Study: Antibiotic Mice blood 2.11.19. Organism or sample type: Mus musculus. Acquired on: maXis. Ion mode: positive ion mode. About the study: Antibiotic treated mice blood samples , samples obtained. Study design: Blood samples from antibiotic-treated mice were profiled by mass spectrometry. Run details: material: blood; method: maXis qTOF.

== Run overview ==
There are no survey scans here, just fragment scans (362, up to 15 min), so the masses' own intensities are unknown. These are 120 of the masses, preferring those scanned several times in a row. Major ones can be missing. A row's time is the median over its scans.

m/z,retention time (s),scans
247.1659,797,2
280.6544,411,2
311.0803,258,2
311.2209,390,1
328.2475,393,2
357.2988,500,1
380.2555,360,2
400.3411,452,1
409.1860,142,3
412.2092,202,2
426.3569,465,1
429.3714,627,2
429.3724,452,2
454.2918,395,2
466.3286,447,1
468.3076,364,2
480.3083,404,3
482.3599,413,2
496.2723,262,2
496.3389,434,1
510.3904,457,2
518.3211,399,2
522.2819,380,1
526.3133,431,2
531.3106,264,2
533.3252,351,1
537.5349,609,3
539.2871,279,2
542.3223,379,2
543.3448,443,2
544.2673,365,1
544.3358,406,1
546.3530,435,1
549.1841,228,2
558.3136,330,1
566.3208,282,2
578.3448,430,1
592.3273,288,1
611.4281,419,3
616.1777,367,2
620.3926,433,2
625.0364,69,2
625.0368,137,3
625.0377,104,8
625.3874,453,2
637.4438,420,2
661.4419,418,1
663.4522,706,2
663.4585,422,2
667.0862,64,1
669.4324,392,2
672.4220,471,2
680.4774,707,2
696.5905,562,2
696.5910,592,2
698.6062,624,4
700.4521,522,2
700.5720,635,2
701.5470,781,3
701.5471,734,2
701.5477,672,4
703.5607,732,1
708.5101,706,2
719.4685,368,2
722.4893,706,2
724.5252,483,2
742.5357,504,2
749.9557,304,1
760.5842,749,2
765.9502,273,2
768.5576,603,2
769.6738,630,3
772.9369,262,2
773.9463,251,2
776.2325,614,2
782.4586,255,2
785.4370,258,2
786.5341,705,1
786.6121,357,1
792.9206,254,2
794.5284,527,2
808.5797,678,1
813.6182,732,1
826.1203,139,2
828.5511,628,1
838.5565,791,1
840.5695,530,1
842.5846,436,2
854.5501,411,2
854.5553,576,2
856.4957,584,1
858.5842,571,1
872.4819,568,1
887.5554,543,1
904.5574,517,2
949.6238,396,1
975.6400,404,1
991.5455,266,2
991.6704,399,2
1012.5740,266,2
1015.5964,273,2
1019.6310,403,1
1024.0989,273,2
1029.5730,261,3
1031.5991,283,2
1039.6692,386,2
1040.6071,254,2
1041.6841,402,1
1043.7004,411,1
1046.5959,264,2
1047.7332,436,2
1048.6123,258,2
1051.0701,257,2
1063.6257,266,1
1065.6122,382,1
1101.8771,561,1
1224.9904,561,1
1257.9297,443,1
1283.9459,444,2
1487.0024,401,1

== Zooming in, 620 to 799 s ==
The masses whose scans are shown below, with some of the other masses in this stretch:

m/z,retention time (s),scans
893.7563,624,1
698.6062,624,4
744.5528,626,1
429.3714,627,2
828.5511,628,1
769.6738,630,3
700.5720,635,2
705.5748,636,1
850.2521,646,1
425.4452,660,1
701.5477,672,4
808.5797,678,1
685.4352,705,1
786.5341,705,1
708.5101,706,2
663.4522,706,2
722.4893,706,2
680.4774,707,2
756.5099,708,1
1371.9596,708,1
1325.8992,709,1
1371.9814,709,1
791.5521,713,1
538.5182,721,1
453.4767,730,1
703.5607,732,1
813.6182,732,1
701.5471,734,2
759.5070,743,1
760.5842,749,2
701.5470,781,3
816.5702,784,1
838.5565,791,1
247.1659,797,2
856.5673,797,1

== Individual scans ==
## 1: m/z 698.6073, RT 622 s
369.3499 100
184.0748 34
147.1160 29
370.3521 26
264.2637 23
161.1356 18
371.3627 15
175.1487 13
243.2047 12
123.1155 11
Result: No formula scored well. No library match.

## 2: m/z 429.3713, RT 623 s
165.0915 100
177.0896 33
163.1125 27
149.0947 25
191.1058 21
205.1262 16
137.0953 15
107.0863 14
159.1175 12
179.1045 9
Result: The ion is C29H49O2+.
Peaks: 107.0863 = C8H11+; 137.0953 = C9H13O+; 149.0947 = C10H13O+; 159.1175 = C12H15+; 163.1125 = C11H15O+; 165.0915 = C10H13O2+; 177.0896 = C11H13O2+; 191.1058 = C12H15O2+

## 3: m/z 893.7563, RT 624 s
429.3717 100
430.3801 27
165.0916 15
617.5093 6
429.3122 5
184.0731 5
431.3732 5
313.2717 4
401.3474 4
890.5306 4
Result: The ion is C58H101O6+.
Peaks: 165.0916 = C10H13O2+; 313.2717 = C19H37O3+; 429.3122 = C31H41O+; 429.3717 = C29H49O2+; 431.3732 = C25H51O5+; 617.5093 = C39H69O5+

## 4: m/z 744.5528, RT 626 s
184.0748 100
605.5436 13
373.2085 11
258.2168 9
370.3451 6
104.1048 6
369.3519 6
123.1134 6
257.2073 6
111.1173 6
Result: The ion is C41H79NO8P+.
Peaks: 111.1173 = C8H15+; 369.3519 = C27H45+; 370.3451 = C26H44N+

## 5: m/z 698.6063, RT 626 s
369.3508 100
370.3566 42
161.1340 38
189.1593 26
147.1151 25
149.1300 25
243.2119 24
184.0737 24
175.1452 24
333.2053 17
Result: Ion C45H80NO4+, likely [M+NH4]+ of C45H76O4; structure open.
Peaks: 243.2119 = C18H27+; 333.2053 = C20H29O4+; 369.3508 = C27H45+

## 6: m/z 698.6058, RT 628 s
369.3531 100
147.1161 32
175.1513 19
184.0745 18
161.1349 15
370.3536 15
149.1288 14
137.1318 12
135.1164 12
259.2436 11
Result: Ion C45H80NO4+, likely [M+NH4]+ of C45H76O4; structure open.
Peaks: 135.1164 = C10H15+; 137.1318 = C10H17+; 147.1161 = C11H15+; 259.2436 = C19H31+; 369.3531 = C27H45+

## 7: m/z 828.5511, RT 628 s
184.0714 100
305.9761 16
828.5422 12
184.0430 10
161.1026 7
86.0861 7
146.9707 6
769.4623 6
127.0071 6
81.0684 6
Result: [M+H]+ of PC 40:9, C48H78NO8P (rule-based lipid annotation). Sum composition; the individual chains are not resolved.
Peaks: 81.0684 = C6H9+

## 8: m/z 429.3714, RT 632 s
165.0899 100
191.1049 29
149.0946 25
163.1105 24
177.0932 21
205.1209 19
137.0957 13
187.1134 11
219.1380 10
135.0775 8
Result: The ion is C29H49O2+. Likely class: Prenol lipids.
Structure candidates for C29H48O2 [M+H]+, most likely first: Cc1c(C)c2c(c(C)c1O)CCC(C)(C=CCC(C)CCCC(C)CCCC(C)C)O2, p=0.26; none of these, p=0.74
Peaks: 137.0957 = C9H13O+; 149.0946 = C10H13O+; 163.1105 = C11H15O+; 165.0899 = C10H13O2+; 191.1049 = C12H15O2+; 205.1209 = C13H17O2+; 219.1380 = C14H19O2+

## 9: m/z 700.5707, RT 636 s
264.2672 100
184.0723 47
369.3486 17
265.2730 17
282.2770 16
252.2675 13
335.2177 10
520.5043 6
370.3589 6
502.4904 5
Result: HexCer 18:1;O2/16:0, C40H77NO8, [M+H]+; hexosylceramide by its class-specific fragments.
Peaks: 252.2675 = C17H34N+; 264.2672 = C18H34N+; 282.2770 = C18H36NO+; 369.3486 = C27H45+; 520.5043 = C34H66NO2+

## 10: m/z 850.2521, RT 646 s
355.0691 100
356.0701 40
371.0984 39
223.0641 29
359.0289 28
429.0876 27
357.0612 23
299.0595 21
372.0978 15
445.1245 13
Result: Likely siloxane background ion.

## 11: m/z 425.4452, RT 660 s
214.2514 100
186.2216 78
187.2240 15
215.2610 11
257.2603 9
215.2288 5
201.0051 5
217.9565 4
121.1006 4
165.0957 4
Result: Ranked ion formulas (unconfirmed): C27H57N2O+, score 0.43. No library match.

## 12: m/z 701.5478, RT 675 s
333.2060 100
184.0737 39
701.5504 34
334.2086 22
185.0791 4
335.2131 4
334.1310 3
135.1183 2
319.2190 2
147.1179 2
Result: Ranked ion formulas (unconfirmed): C42H73N2O6+, score 0.08. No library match.

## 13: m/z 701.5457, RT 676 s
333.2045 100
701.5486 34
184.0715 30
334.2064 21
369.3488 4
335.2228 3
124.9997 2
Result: Ion C45H74NaO4+, likely [M+Na]+ of C45H74O4; structure open. Likely class: Steroids and steroid derivatives.

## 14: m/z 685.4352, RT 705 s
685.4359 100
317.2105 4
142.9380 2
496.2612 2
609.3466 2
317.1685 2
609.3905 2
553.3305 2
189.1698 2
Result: Tentative composition C42H63NaO4P+. Another ion of the same compound would help confirm this.

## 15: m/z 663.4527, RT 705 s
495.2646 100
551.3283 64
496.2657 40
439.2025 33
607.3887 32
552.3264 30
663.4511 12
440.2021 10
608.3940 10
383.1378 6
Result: C42H63O4P, seen as [M+H]+. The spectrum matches Tris(2,4-di-tert-butylphenyl)phosphate, CC(C)(C)c1ccc(OP(=O)(Oc2ccc(C(C)(C)C)cc2C(C)(C)C)Oc2ccc(C(C)(C)C)cc2C(C)(C)C)c(C(C)(C)C)c1 (MSI level 2). No standard was run, so an isomer is possible.
Peaks: 383.1378 = C22H24O4P+; 439.2025 = C26H32O4P+; 495.2646 = C30H40O4P+; 551.3283 = C34H48O4P+; 607.3887 = C38H56O4P+; 663.4511 = precursor

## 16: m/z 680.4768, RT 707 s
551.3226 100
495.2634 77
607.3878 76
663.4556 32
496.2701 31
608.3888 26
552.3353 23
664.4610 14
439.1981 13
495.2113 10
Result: Comes out with scan 15, and the two masses fit one molecule, C42H63O4P, as [M+H]+ there and [M+NH4]+ here. So this ion is probably C42H67NO4P+.
Peaks: 495.2634 = C30H40O4P+; 607.3878 = C38H56O4P+; 663.4556 = C42H64O4P+

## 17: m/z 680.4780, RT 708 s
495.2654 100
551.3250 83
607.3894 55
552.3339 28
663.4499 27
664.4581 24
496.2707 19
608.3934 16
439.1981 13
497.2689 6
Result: Elutes with scan 15, and together they fit one molecule, C42H63O4P, as [M+H]+ there and [M+NH4]+ here. Likely Tris(2,4-di-tert-butylphenyl)phosphate, CC(C)(C)c1ccc(OP(=O)(Oc2ccc(C(C)(C)C)cc2C(C)(C)C)Oc2ccc(C(C)(C)C)cc2C(C)(C)C)c(C(C)(C)C)c1 (C42H63O4P, [M+NH4]+).
Structure candidates for C42H63O4P [M+NH4]+, most likely first: Tris(2,4-di-tert-butylphenyl)phosphate, CC(C)(C)c1ccc(OP(=O)(Oc2ccc(C(C)(C)C)cc2C(C)(C)C)Oc2ccc(C(C)(C)C)cc2C(C)(C)C)c(C(C)(C)C)c1, p=0.80; none of these, p=0.20
Peaks: 495.2654 = C30H40O4P+; 551.3250 = C34H48O4P+; 607.3894 = C38H56O4P+; 663.4499 = C42H64O4P+

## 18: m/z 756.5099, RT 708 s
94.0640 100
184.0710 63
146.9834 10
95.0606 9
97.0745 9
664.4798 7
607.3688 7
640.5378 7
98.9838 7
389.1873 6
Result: Low-mass fragments fit 95.0606 C5H7N2+. No formula scored well. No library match.

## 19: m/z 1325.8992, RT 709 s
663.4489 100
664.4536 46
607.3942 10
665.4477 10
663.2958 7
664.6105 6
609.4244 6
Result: Comes out with scan 15, and together they fit one molecule, C42H63O4P, as [M+H]+ there and [2M+H]+ here. That would make the ion C84H127O8P2+.

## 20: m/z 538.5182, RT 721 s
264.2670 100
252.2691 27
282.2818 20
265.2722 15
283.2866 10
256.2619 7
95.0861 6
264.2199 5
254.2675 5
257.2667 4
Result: Level 3: Cer 18:1;O2/16:0 | C34H67NO3 | [M+H]+. Double-bond positions are not determined.
Peaks: 95.0861 = C7H11+; 252.2691 = C17H34N+; 256.2619 = C16H34NO+; 264.2670 = C18H34N+

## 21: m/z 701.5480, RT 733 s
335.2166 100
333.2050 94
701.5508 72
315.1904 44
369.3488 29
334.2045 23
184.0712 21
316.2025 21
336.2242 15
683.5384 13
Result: Ion C45H74NaO4+, likely [M+Na]+ of C45H74O4; structure open. This scan alone may not settle the call.
Peaks: 315.1904 = C18H28NaO3+; 335.2166 = C18H32NaO4+; 683.5384 = C45H72NaO3+; 701.5508 = precursor

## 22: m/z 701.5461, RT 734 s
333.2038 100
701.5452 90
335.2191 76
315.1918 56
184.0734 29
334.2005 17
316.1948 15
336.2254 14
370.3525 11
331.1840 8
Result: Ion C45H74NaO4+, likely [M+Na]+ of C45H74O4; structure open. This scan alone may not settle the call.
Peaks: 315.1918 = C18H28NaO3+; 701.5452 = precursor

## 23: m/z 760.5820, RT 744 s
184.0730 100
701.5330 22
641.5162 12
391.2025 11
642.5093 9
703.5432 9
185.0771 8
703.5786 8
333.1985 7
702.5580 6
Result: PC 34:1, C42H82NO8P, [M+H]+; phosphatidylcholine by its class-specific fragments. Only the total of carbons and double bonds is known.
Peaks: 641.5162 = C41H69O5+

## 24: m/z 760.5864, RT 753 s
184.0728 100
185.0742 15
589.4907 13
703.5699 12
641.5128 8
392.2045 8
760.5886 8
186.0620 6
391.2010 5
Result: PC 34:1, C42H82NO8P, [M+H]+; phosphatidylcholine by its class-specific fragments. Only the total of carbons and double bonds is known.
Peaks: 391.2010 = C22H32O4P+; 760.5886 = precursor

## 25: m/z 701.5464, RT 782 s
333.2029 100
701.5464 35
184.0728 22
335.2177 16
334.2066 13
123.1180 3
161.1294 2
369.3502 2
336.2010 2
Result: Ranked ion formulas (unconfirmed): C42H73N2O6+, score 0.10. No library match.

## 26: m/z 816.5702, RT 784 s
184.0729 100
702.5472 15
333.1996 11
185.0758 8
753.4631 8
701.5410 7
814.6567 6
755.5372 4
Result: A weak lead: PC 36:3;O2, C44H82NO10P, [M+H]+.

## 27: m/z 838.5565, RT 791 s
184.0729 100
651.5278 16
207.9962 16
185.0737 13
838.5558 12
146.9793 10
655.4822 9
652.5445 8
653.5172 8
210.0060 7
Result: Tentatively CCCCCC(=O)C=CC=CCCCCCCCC(=O)OC(COC(=O)CCCCCCCCCCc1oc(CCC)c(C)c1C)COP(=O)([O-])OCC[N+](C)(C)C or a related isomer (C46H80NO10P, [M+H]+).

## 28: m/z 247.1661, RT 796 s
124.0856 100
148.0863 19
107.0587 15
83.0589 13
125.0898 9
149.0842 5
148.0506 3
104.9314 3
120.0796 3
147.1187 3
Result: Tentative composition C12H19N6+.
Peaks: 83.0589 = C4H7N2+; 124.0856 = C6H10N3+; 148.0863 = C8H10N3+

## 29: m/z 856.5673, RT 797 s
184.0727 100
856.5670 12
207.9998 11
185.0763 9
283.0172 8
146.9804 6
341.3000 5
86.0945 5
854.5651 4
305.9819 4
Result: Tentative composition C46H83NO11P+.
Peaks: 207.9998 = C5H7NO6P+

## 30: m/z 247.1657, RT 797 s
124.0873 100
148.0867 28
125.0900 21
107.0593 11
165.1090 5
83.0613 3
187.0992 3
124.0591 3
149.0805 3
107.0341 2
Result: Tentative composition C12H19N6+.
Peaks: 107.0593 = C6H7N2+; 124.0873 = C6H10N3+; 148.0867 = C8H10N3+

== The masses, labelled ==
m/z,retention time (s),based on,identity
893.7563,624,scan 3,C58H101O6+
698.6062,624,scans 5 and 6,probably C45H76O4 [M+NH4]+
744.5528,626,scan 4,C41H79NO8P+
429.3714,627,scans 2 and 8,C29H49O2+
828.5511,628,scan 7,"PC 40:9, C48H78NO8P [M+H]+"
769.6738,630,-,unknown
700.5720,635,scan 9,"HexCer 18:1;O2/16:0, C40H77NO8 [M+H]+"
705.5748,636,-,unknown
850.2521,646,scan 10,probably a siloxane background ion
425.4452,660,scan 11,unknown
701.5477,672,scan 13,probably C45H74O4 [M+Na]+
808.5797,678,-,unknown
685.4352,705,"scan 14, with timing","probably [M+Na]+ of the molecule that gives 663.4522 (putatively Tris(2,4-di-tert-butylphenyl)phosphate), usually a lab contaminant"
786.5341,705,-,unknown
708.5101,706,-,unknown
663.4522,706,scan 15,"putatively Tris(2,4-di-tert-butylphenyl)phosphate, C42H63O4P [M+H]+, usually a lab contaminant"
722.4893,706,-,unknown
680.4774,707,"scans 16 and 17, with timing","probably [M+NH4]+ of the molecule that gives 663.4522 (putatively Tris(2,4-di-tert-butylphenyl)phosphate), usually a lab contaminant"
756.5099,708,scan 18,unknown
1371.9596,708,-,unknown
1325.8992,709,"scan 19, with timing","probably [2M+H]+ of the molecule that gives 663.4522 (putatively Tris(2,4-di-tert-butylphenyl)phosphate), usually a lab contaminant"
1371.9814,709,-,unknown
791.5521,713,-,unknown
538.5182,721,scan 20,"Cer 18:1;O2/16:0, C34H67NO3 [M+H]+"
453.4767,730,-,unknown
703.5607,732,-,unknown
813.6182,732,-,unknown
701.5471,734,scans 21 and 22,probably C45H74O4 [M+Na]+
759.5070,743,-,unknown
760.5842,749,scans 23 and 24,"PC 34:1, C42H82NO8P [M+H]+"
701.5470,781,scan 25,unknown
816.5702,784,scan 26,"tentatively PC 36:3;O2, C44H82NO10P [M+H]+"
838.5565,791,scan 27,"tentatively CCCCCC(=O)C=CC=CCCCCCCCC(=O)OC(COC(=O)CCCCCCCCCCc1oc(CCC)c(C)c1C)COP(=O)([O-])OCC[N+](C)(C)C or an isomer, C46H80NO10P [M+H]+"
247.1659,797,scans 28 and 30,tentatively C12H19N6+
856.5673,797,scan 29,tentatively C46H83NO11P+

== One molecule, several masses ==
- At 706 s, 4 masses probably come from one molecule, putatively Tris(2,4-di-tert-butylphenyl)phosphate (C42H63O4P), usually a lab contaminant: 663.4522 [M+H]+, 685.4352 [M+Na]+, 680.4774 [M+NH4]+ and 1325.8992 [2M+H]+.